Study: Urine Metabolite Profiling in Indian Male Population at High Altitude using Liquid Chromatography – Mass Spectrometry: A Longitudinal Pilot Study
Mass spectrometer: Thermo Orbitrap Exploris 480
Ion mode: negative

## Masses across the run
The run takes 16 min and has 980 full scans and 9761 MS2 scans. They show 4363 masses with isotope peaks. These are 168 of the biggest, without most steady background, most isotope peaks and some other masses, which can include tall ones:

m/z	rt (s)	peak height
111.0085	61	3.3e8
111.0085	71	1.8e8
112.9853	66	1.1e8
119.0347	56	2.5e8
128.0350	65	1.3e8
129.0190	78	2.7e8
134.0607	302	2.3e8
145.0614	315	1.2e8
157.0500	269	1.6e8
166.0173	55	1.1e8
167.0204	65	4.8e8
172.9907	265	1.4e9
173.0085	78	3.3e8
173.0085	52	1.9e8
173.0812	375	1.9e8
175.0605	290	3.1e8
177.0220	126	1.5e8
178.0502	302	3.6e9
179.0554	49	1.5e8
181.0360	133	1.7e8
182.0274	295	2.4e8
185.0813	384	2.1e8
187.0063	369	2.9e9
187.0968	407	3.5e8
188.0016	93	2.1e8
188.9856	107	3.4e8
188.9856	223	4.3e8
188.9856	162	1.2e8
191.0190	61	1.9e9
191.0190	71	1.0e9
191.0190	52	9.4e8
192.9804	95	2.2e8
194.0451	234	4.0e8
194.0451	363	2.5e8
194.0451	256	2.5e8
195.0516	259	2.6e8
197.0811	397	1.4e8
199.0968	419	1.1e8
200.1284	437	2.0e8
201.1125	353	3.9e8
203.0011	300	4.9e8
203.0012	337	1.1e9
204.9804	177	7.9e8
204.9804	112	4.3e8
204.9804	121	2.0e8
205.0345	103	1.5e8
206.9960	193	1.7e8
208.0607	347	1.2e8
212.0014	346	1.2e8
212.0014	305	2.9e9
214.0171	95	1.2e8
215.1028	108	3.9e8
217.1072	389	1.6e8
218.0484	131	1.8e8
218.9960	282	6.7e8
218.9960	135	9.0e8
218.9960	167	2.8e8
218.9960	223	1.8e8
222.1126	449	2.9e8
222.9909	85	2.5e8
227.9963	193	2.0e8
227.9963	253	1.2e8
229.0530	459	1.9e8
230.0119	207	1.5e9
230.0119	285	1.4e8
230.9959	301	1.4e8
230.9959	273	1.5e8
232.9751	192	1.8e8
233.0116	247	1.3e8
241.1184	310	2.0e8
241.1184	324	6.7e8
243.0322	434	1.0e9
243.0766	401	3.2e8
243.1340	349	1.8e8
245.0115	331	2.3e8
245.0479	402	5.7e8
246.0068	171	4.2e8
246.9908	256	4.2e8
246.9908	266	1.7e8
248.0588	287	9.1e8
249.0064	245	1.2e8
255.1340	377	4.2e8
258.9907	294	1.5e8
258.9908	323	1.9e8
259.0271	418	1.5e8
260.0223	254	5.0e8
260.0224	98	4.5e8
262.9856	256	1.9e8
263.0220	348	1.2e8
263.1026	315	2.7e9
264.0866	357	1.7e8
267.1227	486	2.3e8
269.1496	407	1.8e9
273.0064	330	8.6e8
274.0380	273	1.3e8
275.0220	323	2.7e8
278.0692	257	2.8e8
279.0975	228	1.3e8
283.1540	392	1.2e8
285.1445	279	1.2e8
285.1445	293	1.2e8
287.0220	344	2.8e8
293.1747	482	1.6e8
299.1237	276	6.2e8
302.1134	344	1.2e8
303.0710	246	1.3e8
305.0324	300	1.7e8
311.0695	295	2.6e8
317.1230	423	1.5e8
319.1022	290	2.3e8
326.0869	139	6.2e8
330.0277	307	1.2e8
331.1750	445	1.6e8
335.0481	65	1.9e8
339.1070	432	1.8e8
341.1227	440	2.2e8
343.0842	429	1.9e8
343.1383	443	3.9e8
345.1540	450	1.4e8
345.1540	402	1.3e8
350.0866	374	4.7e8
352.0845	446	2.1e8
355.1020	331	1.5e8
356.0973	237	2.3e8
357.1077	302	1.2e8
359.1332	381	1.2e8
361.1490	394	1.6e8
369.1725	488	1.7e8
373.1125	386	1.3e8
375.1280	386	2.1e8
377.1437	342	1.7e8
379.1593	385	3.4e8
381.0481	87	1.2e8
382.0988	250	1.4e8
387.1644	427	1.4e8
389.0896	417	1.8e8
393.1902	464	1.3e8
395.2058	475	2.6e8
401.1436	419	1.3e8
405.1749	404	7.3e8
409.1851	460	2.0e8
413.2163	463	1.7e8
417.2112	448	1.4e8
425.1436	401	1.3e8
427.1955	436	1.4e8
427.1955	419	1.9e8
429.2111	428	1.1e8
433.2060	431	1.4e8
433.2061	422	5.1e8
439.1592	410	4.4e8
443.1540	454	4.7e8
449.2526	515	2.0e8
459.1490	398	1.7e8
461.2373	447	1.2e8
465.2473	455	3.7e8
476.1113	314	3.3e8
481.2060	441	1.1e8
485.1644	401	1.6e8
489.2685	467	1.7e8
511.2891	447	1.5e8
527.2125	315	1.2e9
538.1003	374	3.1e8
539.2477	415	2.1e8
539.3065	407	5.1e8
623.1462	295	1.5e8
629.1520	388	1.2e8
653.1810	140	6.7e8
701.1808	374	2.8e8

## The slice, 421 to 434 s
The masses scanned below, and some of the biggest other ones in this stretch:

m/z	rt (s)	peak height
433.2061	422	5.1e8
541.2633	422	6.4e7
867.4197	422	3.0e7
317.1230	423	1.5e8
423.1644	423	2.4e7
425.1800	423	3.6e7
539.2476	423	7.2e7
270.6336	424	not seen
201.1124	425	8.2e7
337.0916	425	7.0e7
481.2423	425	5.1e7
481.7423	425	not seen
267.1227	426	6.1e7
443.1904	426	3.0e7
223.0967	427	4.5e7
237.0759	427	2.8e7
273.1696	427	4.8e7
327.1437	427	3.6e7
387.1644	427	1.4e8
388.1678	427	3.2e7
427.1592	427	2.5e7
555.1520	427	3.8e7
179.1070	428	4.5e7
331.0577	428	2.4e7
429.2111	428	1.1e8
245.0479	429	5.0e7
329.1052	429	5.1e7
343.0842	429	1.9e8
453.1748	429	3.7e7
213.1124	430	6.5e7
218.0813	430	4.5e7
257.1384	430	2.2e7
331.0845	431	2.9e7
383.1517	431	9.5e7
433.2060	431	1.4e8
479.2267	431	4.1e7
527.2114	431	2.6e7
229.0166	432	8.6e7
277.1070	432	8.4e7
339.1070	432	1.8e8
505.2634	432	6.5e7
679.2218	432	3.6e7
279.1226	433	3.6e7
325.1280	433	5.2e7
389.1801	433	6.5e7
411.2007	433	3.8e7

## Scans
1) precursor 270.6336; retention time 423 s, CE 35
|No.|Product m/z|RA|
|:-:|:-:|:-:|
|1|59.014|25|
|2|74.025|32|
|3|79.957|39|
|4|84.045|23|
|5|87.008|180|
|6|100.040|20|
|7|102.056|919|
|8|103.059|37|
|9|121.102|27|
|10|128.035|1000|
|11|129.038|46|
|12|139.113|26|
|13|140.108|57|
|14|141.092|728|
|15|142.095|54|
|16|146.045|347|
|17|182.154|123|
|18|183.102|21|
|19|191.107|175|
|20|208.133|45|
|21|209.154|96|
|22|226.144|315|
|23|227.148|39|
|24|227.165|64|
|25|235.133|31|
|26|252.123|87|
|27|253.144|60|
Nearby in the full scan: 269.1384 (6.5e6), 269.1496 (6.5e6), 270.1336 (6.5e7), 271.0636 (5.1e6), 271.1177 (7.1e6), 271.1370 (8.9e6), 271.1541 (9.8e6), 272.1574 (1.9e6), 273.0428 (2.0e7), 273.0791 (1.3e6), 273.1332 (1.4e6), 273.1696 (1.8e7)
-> No annotation.

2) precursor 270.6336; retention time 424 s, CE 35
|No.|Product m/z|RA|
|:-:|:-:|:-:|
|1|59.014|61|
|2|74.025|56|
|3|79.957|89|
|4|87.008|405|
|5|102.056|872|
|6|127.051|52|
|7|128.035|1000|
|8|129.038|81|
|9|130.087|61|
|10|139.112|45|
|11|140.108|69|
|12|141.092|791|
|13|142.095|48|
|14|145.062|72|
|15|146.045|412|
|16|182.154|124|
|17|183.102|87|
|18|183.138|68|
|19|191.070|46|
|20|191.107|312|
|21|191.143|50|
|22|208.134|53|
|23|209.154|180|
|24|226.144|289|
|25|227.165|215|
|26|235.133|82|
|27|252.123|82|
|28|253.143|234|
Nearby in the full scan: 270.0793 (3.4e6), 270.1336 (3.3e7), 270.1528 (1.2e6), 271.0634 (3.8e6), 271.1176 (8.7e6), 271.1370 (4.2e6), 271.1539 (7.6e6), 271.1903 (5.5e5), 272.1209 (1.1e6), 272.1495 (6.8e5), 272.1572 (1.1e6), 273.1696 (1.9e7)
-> Low-mass fragments fit 59.014 C2H3O2-.

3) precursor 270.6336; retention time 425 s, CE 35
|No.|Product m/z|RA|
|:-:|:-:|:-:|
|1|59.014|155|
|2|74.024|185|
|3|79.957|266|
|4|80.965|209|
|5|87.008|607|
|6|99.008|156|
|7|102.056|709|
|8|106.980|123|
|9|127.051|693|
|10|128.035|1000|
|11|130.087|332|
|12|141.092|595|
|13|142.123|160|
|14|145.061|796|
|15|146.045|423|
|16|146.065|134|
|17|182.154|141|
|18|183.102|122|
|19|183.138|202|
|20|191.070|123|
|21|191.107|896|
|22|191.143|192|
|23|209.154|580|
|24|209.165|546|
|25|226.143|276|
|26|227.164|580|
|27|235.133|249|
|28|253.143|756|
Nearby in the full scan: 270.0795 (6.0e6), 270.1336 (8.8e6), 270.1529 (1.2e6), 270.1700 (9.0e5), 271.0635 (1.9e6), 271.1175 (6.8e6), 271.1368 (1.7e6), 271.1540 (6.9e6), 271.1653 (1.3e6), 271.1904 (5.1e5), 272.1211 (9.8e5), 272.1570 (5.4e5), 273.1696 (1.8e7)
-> Low-mass fragments fit 59.014 C2H3O2-.

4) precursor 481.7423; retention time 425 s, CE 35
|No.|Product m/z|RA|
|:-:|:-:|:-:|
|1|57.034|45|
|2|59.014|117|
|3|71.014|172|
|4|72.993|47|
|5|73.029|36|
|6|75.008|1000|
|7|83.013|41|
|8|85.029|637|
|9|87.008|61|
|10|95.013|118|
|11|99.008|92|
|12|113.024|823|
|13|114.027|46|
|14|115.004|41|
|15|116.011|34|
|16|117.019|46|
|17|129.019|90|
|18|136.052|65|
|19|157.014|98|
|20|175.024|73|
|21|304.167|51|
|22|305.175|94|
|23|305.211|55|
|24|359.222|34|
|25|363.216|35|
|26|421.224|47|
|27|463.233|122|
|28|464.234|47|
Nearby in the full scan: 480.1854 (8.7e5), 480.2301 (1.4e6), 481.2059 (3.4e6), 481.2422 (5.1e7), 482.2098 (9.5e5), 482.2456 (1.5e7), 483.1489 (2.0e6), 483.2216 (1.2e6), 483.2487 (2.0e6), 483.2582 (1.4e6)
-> Low-mass fragments fit 157.014 C6H5O5-, 129.019 C5H5O4-, 113.024 C5H5O3-, 99.008 C4H3O3-, 95.013 C5H3O2-, 87.008 C3H3O3-, 85.029 C4H5O2-, 75.008 C2H3O3-, 71.014 C3H3O2-, 59.014 C2H3O2-.

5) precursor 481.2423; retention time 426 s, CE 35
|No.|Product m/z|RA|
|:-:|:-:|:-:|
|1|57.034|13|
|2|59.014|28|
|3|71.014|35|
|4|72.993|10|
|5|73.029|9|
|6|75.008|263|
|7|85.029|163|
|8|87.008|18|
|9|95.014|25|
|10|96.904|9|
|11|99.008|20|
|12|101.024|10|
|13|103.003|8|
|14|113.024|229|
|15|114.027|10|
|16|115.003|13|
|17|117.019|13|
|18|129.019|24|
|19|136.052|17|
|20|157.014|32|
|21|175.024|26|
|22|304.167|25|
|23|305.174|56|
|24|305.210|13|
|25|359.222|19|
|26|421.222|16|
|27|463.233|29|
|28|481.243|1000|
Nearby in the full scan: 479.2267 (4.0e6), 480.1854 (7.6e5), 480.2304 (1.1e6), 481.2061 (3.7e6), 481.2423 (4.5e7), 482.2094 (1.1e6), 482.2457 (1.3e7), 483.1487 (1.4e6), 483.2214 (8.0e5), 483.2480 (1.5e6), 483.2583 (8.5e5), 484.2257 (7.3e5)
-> [M-H]- of C25H38O9; a weak lead is 11-beta-hydroxyandrosterone-3-glucuronide, CC12CC(O)C3C(CCC4CC(OC5OC(C(=O)O)C(O)C(O)C5O)CCC43C)C1CCC2=O or something close to it. (p = 0.51). Class: Steroids and steroid derivatives.
Ranked candidates for C25H38O9 [M-H]-:
  11-beta-hydroxyandrosterone-3-glucuronide, CC12CC(O)C3C(CCC4CC(OC5OC(C(=O)O)C(O)C(O)C5O)CCC43C)C1CCC2=O 0.41
  CC12CCC3C(CCC4CC(OC5OC(C(=O)O)C(O)C(O)C5O)CC(O)C43C)C1CCC2=O 0.04
  none of these 0.55
Fragment ions:
  481.243 = C25H37O9- (precursor)
  463.233 = C25H35O8- (H2O lost)
  421.222 = C23H33O7- (C2H4O2 lost)
  359.222 = C22H31O4-
  305.210 = C19H29O3-
  305.174 = C18H25O4-
  175.024 = C6H7O6-
  157.014 = C6H5O5-
  129.019 = C5H5O4-
  117.019 = C4H5O4-
  115.003 = C4H3O4-
  113.024 = C5H5O3-
  99.008 = C4H3O3-
  95.014 = C5H3O2-
  87.008 = C3H3O3-
  85.029 = C4H5O2-
  75.008 = C2H3O3-
  71.014 = C3H3O2-
  59.014 = C2H3O2-
  57.034 = C3H5O-

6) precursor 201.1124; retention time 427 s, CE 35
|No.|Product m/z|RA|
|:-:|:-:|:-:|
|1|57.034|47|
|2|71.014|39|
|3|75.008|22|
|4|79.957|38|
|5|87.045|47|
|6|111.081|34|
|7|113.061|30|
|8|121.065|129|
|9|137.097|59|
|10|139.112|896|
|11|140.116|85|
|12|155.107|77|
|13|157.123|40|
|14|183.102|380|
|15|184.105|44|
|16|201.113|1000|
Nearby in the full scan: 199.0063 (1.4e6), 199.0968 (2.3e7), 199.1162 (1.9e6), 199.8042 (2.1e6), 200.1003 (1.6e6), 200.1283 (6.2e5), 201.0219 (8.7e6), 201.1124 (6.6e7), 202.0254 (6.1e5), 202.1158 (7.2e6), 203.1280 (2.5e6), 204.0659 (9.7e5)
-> The ion is C10H17O4-. (p = 1.00). Class: Fatty Acyls.
Fragment ions:
  201.113 = C10H17O4- (precursor)
  183.102 = C10H15O3- (H2O lost)
  157.123 = C9H17O2- (CO2 lost)
  155.107 = C9H15O2- (CH2O2 lost)
  139.112 = C9H15O- (CH2O3 lost)
  137.097 = C9H13O- (CH2O2 + H2O lost)
  121.065 = C8H9O-
  87.045 = C4H7O2-
  71.014 = C3H3O2-
  57.034 = C3H5O-

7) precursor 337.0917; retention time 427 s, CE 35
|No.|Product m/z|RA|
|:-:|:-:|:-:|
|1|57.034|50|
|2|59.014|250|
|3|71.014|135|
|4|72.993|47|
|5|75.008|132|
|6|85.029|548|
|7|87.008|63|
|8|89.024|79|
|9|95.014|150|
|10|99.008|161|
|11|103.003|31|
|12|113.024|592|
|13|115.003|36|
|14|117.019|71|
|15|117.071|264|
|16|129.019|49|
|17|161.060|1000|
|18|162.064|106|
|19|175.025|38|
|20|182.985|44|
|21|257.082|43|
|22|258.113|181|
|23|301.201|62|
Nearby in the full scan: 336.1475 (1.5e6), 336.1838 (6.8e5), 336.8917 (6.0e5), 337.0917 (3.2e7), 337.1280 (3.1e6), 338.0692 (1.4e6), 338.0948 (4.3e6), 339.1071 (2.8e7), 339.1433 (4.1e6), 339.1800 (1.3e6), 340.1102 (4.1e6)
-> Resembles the [M-H]- spectrum of 4-Methylumbelliferyl glucuronide (Cc1cc(=O)oc2cc(OC3OC(C(=O)O)C(O)C(O)C3O)ccc12, m/z 351.0722); the precursor differs by +H2 -O. Likely C16H18O8, observed as [M-H]-. Probably a carbonyl reduced to CH2; the site is not known. Treat the relationship as a lead only.
Fragment ions:
  175.025 = C6H7O6-
  161.060 = C10H9O2-
  129.019 = C5H5O4-
  117.071 = C9H9-
  117.019 = C4H5O4-
  115.003 = C4H3O4-
  113.024 = C5H5O3-
  103.003 = C3H3O4-
  99.008 = C4H3O3-
  95.014 = C5H3O2-
  89.024 = C3H5O3-
  87.008 = C3H3O3-
  85.029 = C4H5O2-
  75.008 = C2H3O3-
  72.993 = C2HO3-
  71.014 = C3H3O2-
  59.014 = C2H3O2-
  57.034 = C3H5O-

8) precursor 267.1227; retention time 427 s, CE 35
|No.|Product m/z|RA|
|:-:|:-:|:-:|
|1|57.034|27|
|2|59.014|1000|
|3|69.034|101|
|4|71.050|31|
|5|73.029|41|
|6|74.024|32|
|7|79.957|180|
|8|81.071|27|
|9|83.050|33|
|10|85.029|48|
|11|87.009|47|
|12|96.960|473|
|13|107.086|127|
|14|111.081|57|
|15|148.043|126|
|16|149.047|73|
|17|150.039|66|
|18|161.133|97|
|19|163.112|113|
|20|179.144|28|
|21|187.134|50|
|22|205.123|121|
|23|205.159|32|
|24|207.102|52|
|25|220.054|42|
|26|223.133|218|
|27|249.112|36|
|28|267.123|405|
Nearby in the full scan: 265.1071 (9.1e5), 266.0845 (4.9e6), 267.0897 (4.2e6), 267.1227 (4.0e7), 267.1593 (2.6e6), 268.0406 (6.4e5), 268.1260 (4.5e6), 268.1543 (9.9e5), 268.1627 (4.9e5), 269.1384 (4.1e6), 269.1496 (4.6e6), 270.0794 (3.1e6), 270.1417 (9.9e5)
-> Ion C14H19O5-, likely [M-H]- of C14H20O5; structure open. (p = 0.97).
Fragment ions:
  267.123 = C14H19O5- (precursor)
  223.133 = C13H19O3- (CO2 lost)
  207.102 = C12H15O3- (C2H4O2 lost)
  205.123 = C13H17O2- (CH2O3 lost)
  163.112 = C11H15O-
  161.133 = C12H17-
  111.081 = C7H11O-
  107.086 = C8H11-
  87.009 = C3H3O3-
  85.029 = C4H5O2-
  73.029 = C3H5O2-
  69.034 = C4H5O-
  59.014 = C2H3O2-

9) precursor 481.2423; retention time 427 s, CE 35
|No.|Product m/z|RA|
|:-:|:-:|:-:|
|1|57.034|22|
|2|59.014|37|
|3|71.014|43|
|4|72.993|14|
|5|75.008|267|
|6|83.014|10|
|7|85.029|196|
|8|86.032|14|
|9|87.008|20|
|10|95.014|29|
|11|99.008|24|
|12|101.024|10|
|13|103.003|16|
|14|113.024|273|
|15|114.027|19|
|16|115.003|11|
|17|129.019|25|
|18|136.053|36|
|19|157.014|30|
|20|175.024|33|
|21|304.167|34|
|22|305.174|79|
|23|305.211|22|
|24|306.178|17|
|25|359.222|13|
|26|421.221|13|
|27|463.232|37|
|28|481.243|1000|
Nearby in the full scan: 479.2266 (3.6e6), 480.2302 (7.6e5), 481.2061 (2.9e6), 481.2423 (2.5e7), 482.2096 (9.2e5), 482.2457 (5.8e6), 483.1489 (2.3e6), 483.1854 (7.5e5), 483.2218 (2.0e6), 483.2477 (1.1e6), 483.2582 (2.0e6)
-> [M-H]- of C25H38O9; a weak lead is 11-beta-hydroxyandrosterone-3-glucuronide, CC12CC(O)C3C(CCC4CC(OC5OC(C(=O)O)C(O)C(O)C5O)CCC43C)C1CCC2=O or something close to it. (p = 0.51). Class: Steroids and steroid derivatives.
Ranked candidates for C25H38O9 [M-H]-:
  11-beta-hydroxyandrosterone-3-glucuronide, CC12CC(O)C3C(CCC4CC(OC5OC(C(=O)O)C(O)C(O)C5O)CCC43C)C1CCC2=O 0.41
  CC12CCC3C(CCC4CC(OC5OC(C(=O)O)C(O)C(O)C5O)CC(O)C43C)C1CCC2=O 0.04
  none of these 0.55
Fragment ions:
  481.243 = C25H37O9- (precursor)
  463.232 = C25H35O8- (H2O lost)
  421.221 = C23H33O7- (C2H4O2 lost)
  359.222 = C22H31O4-
  305.211 = C19H29O3-
  305.174 = C18H25O4-
  304.167 = C18H24O4-•
  175.024 = C6H7O6-
  157.014 = C6H5O5-
  136.053 = C8H8O2-•
  129.019 = C5H5O4-
  115.003 = C4H3O4-
  113.024 = C5H5O3-
  103.003 = C3H3O4-
  99.008 = C4H3O3-
  95.014 = C5H3O2-
  87.008 = C3H3O3-
  85.029 = C4H5O2-
  75.008 = C2H3O3-
  72.993 = C2HO3-
  71.014 = C3H3O2-
  59.014 = C2H3O2-
  57.034 = C3H5O-

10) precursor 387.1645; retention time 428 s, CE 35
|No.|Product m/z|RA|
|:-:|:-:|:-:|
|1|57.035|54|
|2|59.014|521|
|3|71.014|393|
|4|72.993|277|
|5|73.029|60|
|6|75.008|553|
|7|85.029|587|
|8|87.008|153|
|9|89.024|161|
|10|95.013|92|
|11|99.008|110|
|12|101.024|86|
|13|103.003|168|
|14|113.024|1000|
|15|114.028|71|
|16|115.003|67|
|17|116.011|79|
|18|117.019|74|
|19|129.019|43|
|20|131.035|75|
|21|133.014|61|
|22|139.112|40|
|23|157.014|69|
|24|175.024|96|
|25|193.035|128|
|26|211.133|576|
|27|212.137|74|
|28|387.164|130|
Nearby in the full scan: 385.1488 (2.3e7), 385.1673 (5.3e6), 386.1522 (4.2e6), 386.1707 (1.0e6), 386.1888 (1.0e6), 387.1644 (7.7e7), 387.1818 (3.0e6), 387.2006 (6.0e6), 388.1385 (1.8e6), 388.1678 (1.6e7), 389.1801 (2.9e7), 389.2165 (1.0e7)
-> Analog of 16-Glucuronide-estriol (CC12CCC3c4ccc(O)cc4CCC3C1CC(OC1OC(C(=O)O)C(O)C(O)C1O)C2O); mass difference -76.0313, -C6H4. So [M-H]- of C18H28O9. The link is tentative.
Fragment ions:
  387.164 = C18H27O9- (precursor)
  211.133 = C12H19O3-
  175.024 = C6H7O6-
  157.014 = C6H5O5-
  129.019 = C5H5O4-
  117.019 = C4H5O4-
  115.003 = C4H3O4-
  113.024 = C5H5O3-
  101.024 = C4H5O3-
  99.008 = C4H3O3-
  95.013 = C5H3O2-
  87.008 = C3H3O3-
  85.029 = C4H5O2-
  75.008 = C2H3O3-
  73.029 = C3H5O2-
  72.993 = C2HO3-
  71.014 = C3H3O2-
  59.014 = C2H3O2-
  57.035 = C3H5O-

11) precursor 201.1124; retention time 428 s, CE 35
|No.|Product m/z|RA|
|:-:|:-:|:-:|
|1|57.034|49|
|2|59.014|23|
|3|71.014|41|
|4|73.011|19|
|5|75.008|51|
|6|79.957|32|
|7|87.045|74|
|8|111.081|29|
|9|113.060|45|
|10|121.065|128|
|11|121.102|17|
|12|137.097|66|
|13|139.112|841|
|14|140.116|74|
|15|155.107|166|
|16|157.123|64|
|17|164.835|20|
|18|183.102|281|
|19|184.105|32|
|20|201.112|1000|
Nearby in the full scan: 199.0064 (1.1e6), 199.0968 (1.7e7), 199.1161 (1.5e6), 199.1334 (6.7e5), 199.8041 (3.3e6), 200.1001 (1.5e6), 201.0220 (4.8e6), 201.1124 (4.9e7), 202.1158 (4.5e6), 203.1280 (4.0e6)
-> The ion is C10H17O4-. (p = 1.00). Class: Fatty Acyls.
Fragment ions:
  201.112 = C10H17O4- (precursor)
  183.102 = C10H15O3- (H2O lost)
  157.123 = C9H17O2- (CO2 lost)
  155.107 = C9H15O2- (CH2O2 lost)
  139.112 = C9H15O- (CH2O3 lost)
  137.097 = C9H13O- (CH2O2 + H2O lost)
  121.065 = C8H9O-
  113.060 = C6H9O2- (C4H8O2 lost)
  87.045 = C4H7O2-
  75.008 = C2H3O3-
  71.014 = C3H3O2-
  57.034 = C3H5O-

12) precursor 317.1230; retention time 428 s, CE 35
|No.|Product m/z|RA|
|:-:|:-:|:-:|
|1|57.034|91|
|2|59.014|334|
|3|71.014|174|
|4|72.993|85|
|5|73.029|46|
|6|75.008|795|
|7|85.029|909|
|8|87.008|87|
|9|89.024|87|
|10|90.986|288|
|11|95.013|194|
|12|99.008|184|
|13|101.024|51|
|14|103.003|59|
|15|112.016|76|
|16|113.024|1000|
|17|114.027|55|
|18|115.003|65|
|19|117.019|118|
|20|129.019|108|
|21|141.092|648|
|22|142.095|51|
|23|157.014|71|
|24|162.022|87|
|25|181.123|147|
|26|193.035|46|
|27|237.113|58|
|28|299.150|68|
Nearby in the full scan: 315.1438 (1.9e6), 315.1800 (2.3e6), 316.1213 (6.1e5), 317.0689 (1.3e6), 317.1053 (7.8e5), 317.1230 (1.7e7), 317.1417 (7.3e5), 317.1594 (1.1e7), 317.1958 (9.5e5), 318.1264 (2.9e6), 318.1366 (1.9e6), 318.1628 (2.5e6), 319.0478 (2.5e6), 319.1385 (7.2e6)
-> Ion C14H21O8-, likely [M-H]- of C14H22O8; structure open. (p = 0.97).
Fragment ions:
  237.113 = C13H17O4- (CH4O4 lost)
  193.035 = C6H9O7-
  181.123 = C11H17O2-
  157.014 = C6H5O5-
  141.092 = C8H13O2-
  129.019 = C5H5O4-
  117.019 = C4H5O4-
  115.003 = C4H3O4-
  113.024 = C5H5O3-
  103.003 = C3H3O4-
  101.024 = C4H5O3-
  99.008 = C4H3O3-
  95.013 = C5H3O2-
  89.024 = C3H5O3-
  87.008 = C3H3O3-
  85.029 = C4H5O2-
  75.008 = C2H3O3-
  73.029 = C3H5O2-
  72.993 = C2HO3-
  71.014 = C3H3O2-
  59.014 = C2H3O2-
  57.034 = C3H5O-

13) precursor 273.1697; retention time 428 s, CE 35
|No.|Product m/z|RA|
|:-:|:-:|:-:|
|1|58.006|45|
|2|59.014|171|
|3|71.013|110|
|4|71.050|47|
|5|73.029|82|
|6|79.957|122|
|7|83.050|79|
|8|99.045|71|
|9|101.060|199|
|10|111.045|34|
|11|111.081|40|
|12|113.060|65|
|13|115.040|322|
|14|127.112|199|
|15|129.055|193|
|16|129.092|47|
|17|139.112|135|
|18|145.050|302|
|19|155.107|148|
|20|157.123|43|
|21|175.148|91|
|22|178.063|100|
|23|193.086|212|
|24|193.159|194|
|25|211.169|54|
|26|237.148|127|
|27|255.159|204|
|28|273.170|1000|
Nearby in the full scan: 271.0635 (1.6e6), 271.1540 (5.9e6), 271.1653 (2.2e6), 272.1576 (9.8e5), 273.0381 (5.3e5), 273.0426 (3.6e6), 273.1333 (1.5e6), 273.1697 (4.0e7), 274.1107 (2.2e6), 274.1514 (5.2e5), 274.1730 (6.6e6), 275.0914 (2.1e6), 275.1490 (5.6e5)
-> Tentatively the lipid FA 14:1;O3 (C14H26O5, [M-H]-). (p = 0.51).
Fragment ions:
  273.170 = C14H25O5- (precursor)
  255.159 = C14H23O4- (H2O lost)
  237.148 = C14H21O3- (2 H2O lost)
  211.169 = C13H23O2- (CH2O3 lost)
  193.159 = C13H21O- (CH4O4 lost)
  193.086 = C11H13O3-
  175.148 = C13H19-
  157.123 = C9H17O2-
  155.107 = C9H15O2-
  145.050 = C6H9O4-
  139.112 = C9H15O-
  129.092 = C7H13O2-
  129.055 = C6H9O3-
  127.112 = C8H15O-
  115.040 = C5H7O3-
  113.060 = C6H9O2-
  111.081 = C7H11O-
  111.045 = C6H7O2-
  101.060 = C5H9O2-
  99.045 = C5H7O2-
  83.050 = C5H7O-
  73.029 = C3H5O2-
  71.050 = C4H7O-
  71.013 = C3H3O2-
  59.014 = C2H3O2-

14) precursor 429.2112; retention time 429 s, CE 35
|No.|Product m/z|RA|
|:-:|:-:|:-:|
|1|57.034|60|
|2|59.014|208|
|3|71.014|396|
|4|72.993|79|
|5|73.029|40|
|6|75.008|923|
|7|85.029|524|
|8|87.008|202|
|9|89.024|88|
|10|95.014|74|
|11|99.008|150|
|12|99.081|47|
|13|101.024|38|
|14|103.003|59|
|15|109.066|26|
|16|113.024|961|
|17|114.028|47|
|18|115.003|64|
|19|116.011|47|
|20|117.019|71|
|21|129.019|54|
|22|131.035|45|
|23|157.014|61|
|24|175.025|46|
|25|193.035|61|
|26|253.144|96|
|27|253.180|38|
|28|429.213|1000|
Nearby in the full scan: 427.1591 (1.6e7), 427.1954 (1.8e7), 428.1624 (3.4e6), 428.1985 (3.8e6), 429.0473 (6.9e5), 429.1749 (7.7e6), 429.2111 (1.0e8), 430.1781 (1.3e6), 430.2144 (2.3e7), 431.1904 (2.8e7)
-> Ion C21H33O9-, likely [M-H]- of C21H34O9; structure open. (p = 0.92).
Fragment ions:
  429.213 = C21H33O9- (precursor)
  253.180 = C15H25O3-
  253.144 = C14H21O4-
  193.035 = C6H9O7-
  175.025 = C6H7O6-
  157.014 = C6H5O5-
  131.035 = C5H7O4-
  129.019 = C5H5O4-
  117.019 = C4H5O4-
  115.003 = C4H3O4-
  113.024 = C5H5O3-
  103.003 = C3H3O4-
  99.081 = C6H11O-
  99.008 = C4H3O3-
  95.014 = C5H3O2-
  89.024 = C3H5O3-
  87.008 = C3H3O3-
  85.029 = C4H5O2-
  75.008 = C2H3O3-
  73.029 = C3H5O2-
  72.993 = C2HO3-
  71.014 = C3H3O2-
  59.014 = C2H3O2-
  57.034 = C3H5O-

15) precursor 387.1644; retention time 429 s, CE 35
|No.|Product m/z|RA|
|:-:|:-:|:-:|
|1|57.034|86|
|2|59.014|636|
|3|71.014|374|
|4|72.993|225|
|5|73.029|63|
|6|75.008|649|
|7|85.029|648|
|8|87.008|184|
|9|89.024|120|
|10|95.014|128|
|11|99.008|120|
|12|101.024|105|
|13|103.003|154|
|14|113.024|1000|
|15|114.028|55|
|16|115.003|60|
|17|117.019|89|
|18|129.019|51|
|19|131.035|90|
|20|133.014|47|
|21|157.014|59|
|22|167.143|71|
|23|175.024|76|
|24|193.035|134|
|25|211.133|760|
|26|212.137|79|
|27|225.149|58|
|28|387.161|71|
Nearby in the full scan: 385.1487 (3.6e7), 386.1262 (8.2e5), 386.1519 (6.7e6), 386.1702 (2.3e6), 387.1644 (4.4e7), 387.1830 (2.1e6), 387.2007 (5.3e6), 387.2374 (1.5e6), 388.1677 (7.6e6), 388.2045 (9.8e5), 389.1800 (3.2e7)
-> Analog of estriol 3-glucuronide (CC12CCC3c4ccc(OC5OC(C(=O)O)C(O)C(O)C5O)cc4CCC3C1CC(O)C2O); mass difference -76.0313, -C6H4. That gives C18H28O9 ([M-H]-). The link is tentative.
Fragment ions:
  387.161 = C18H27O9- (precursor)
  211.133 = C12H19O3-
  129.019 = C5H5O4-
  117.019 = C4H5O4-
  115.003 = C4H3O4-
  113.024 = C5H5O3-
  101.024 = C4H5O3-
  99.008 = C4H3O3-
  95.014 = C5H3O2-
  89.024 = C3H5O3-
  87.008 = C3H3O3-
  85.029 = C4H5O2-
  75.008 = C2H3O3-
  73.029 = C3H5O2-
  72.993 = C2HO3-
  71.014 = C3H3O2-
  59.014 = C2H3O2-
  57.034 = C3H5O-

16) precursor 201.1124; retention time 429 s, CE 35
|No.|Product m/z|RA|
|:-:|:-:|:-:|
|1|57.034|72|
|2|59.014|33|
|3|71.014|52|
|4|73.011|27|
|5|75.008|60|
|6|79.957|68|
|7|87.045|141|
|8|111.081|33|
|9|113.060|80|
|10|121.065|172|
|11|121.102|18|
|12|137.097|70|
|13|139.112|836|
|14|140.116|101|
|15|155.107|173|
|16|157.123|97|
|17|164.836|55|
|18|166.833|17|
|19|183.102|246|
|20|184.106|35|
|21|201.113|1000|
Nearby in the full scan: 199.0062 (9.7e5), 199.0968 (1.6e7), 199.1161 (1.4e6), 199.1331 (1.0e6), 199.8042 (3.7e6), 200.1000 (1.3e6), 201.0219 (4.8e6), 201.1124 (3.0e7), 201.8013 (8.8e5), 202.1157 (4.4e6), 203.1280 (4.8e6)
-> The ion is C10H17O4-. (p = 1.00). Class: Fatty Acyls.
Fragment ions:
  201.113 = C10H17O4- (precursor)
  183.102 = C10H15O3- (H2O lost)
  157.123 = C9H17O2- (CO2 lost)
  155.107 = C9H15O2- (CH2O2 lost)
  139.112 = C9H15O- (CH2O3 lost)
  137.097 = C9H13O- (CH2O2 + H2O lost)
  121.065 = C8H9O-
  113.060 = C6H9O2- (C4H8O2 lost)
  87.045 = C4H7O2-
  75.008 = C2H3O3-
  71.014 = C3H3O2-
  57.034 = C3H5O-

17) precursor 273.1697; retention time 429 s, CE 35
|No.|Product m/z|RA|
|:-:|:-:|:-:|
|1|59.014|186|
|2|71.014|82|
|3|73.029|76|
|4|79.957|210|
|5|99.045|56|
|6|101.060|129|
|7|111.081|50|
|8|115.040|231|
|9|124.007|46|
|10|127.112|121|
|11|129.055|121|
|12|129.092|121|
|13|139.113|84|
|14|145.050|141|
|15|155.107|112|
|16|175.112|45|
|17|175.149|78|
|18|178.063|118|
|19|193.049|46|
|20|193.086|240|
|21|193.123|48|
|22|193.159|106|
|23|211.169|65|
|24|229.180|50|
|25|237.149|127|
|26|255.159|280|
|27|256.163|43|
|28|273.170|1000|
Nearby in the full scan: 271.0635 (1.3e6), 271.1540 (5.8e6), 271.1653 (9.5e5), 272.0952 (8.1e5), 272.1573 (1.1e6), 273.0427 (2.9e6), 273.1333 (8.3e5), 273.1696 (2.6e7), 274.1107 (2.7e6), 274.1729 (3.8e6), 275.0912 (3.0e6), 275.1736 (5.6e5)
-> Tentatively the lipid FA 14:1;O3 (C14H26O5, [M-H]-). (p = 0.51).
Fragment ions:
  273.170 = C14H25O5- (precursor)
  255.159 = C14H23O4- (H2O lost)
  237.149 = C14H21O3- (2 H2O lost)
  229.180 = C13H25O3- (CO2 lost)
  211.169 = C13H23O2- (CH2O3 lost)
  193.159 = C13H21O- (CH4O4 lost)
  193.123 = C12H17O2-
  193.086 = C11H13O3-
  175.149 = C13H19-
  175.112 = C12H15O-
  155.107 = C9H15O2-
  145.050 = C6H9O4-
  139.113 = C9H15O-
  129.092 = C7H13O2-
  129.055 = C6H9O3-
  127.112 = C8H15O-
  115.040 = C5H7O3-
  111.081 = C7H11O-
  101.060 = C5H9O2-
  99.045 = C5H7O2-
  73.029 = C3H5O2-
  71.014 = C3H3O2-
  59.014 = C2H3O2-

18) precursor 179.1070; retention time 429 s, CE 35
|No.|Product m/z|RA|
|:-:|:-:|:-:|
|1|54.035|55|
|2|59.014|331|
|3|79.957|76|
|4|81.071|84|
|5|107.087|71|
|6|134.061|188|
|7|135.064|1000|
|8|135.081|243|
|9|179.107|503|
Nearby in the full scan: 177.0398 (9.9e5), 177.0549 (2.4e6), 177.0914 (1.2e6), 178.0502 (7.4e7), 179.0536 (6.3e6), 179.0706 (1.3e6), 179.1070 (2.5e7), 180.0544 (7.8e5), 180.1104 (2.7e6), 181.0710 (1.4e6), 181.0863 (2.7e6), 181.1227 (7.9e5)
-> Ion C11H15O2-, likely [M-H]- of C11H16O2; structure open.

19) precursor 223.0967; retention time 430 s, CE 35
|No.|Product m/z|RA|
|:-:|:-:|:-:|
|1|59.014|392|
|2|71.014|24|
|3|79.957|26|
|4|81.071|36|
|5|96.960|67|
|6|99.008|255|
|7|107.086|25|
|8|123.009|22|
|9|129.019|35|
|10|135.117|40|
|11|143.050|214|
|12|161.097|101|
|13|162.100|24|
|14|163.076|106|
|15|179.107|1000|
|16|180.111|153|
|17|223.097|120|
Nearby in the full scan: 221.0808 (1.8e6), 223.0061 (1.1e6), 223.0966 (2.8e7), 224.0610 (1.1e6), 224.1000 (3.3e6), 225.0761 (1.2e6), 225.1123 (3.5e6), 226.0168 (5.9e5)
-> The ion is C12H15O4-. (p = 1.00).
Fragment ions:
  223.097 = C12H15O4- (precursor)
  179.107 = C11H15O2- (CO2 lost)
  163.076 = C10H11O2- (C2H4O2 lost)
  161.097 = C11H13O- (CH2O3 lost)
  143.050 = C10H7O-
  135.117 = C10H15- (C2O4 lost)
  99.008 = C4H3O3-
  59.014 = C2H3O2-

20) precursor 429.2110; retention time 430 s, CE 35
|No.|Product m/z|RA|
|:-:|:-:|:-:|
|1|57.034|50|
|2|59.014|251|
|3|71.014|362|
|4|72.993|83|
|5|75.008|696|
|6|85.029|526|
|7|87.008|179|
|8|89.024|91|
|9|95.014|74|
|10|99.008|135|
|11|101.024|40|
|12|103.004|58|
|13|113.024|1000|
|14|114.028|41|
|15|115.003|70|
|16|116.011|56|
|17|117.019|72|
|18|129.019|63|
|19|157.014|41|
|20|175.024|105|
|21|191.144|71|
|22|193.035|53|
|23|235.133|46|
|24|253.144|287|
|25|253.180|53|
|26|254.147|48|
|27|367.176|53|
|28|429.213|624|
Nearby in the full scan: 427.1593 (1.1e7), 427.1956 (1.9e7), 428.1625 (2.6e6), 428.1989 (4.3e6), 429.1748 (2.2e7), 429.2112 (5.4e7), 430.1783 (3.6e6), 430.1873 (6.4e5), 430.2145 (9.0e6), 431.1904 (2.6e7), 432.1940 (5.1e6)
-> Ion C21H33O9-, likely [M-H]- of C21H34O9; structure open. (p = 0.92).
Fragment ions:
  429.213 = C21H33O9- (precursor)
  253.180 = C15H25O3-
  253.144 = C14H21O4-
  235.133 = C14H19O3-
  193.035 = C6H9O7-
  191.144 = C13H19O-
  175.024 = C6H7O6-
  157.014 = C6H5O5-
  129.019 = C5H5O4-
  117.019 = C4H5O4-
  115.003 = C4H3O4-
  113.024 = C5H5O3-
  103.004 = C3H3O4-
  101.024 = C4H5O3-
  99.008 = C4H3O3-
  95.014 = C5H3O2-
  89.024 = C3H5O3-
  87.008 = C3H3O3-
  85.029 = C4H5O2-
  75.008 = C2H3O3-
  72.993 = C2HO3-
  71.014 = C3H3O2-
  59.014 = C2H3O2-
  57.034 = C3H5O-

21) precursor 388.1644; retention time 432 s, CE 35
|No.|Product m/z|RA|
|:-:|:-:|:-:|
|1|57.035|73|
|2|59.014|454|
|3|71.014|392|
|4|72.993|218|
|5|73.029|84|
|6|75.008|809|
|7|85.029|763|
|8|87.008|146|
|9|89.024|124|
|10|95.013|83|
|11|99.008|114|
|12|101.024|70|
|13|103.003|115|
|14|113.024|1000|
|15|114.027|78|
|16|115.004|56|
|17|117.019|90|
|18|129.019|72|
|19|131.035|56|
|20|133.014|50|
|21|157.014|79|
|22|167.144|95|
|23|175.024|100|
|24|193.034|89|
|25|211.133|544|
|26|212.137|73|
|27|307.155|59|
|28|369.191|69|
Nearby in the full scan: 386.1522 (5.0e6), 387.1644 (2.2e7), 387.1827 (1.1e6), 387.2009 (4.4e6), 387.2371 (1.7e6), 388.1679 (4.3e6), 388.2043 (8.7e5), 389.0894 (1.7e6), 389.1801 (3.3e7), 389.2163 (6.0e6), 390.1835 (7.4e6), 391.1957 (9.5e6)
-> Low-mass fragments fit 167.144 C11H19O-, 157.014 C6H5O5-, 131.035 C5H7O4-, 129.019 C5H5O4-, 117.019 C4H5O4-, 115.004 C4H3O4-, 113.024 C5H5O3-, 103.003 C3H3O4-, 101.024 C4H5O3-, 99.008 C4H3O3-, 95.013 C5H3O2-, 89.024 C3H5O3-, 87.008 C3H3O3-, 85.029 C4H5O2-, 75.008 C2H3O3-, 73.029 C3H5O2-, 72.993 C2HO3-, 71.014 C3H3O2-, 59.014 C2H3O2-, 57.035 C3H5O-. Candidate ion formulas, none certain: C14H32NO7P2-, score 0.13.

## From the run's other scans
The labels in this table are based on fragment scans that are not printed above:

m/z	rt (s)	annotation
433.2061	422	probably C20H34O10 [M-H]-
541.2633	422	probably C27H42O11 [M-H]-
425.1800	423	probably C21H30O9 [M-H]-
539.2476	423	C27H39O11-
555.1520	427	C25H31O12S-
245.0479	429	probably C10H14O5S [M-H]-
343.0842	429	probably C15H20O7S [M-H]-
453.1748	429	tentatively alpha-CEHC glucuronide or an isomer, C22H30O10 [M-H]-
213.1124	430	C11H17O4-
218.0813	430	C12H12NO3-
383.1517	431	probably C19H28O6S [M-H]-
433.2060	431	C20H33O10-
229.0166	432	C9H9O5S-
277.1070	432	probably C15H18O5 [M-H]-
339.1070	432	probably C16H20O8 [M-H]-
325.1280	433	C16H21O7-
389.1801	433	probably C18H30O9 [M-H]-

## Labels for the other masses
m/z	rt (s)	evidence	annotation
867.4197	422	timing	probably [2M-H]- of the molecule that gives 433.2061 (C20H34O10)
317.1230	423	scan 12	probably C14H22O8 [M-H]-
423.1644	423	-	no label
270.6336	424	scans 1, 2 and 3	no label
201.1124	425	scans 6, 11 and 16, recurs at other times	C10H17O4- (perhaps background, or a peak's tail)
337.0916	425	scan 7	probably C16H18O8 [M-H]-
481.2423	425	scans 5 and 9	tentatively 11-beta-hydroxyandrosterone-3-glucuronide or an isomer, C25H38O9 [M-H]-
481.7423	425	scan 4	no label
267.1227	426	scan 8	probably C14H20O5 [M-H]-
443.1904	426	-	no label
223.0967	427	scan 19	C12H15O4-
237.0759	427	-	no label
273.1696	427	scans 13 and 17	tentatively FA 14:1;O3, C14H26O5 [M-H]-
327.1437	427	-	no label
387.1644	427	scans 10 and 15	probably C18H28O9 [M-H]-
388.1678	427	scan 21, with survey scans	probably an isotope peak of 387.1644
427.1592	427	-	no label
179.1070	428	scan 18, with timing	C11H15O2-, probably an in-source fragment of the molecule that gives 223.0967 (C12H15O4-)
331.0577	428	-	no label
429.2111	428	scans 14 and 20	probably C21H34O9 [M-H]-
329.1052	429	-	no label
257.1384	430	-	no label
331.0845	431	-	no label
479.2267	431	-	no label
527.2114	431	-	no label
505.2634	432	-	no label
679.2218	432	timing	probably [2M-H]- of the molecule that gives 339.1070 (C16H20O8)
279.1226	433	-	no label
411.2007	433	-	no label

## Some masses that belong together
- At 422 s, 2 masses probably come from one molecule, C20H34O10: 433.2061 [M-H]- and 867.4197 [2M-H]-.
- At 432 s, 2 masses probably come from one molecule, C16H20O8: 339.1070 [M-H]- and 679.2218 [2M-H]-.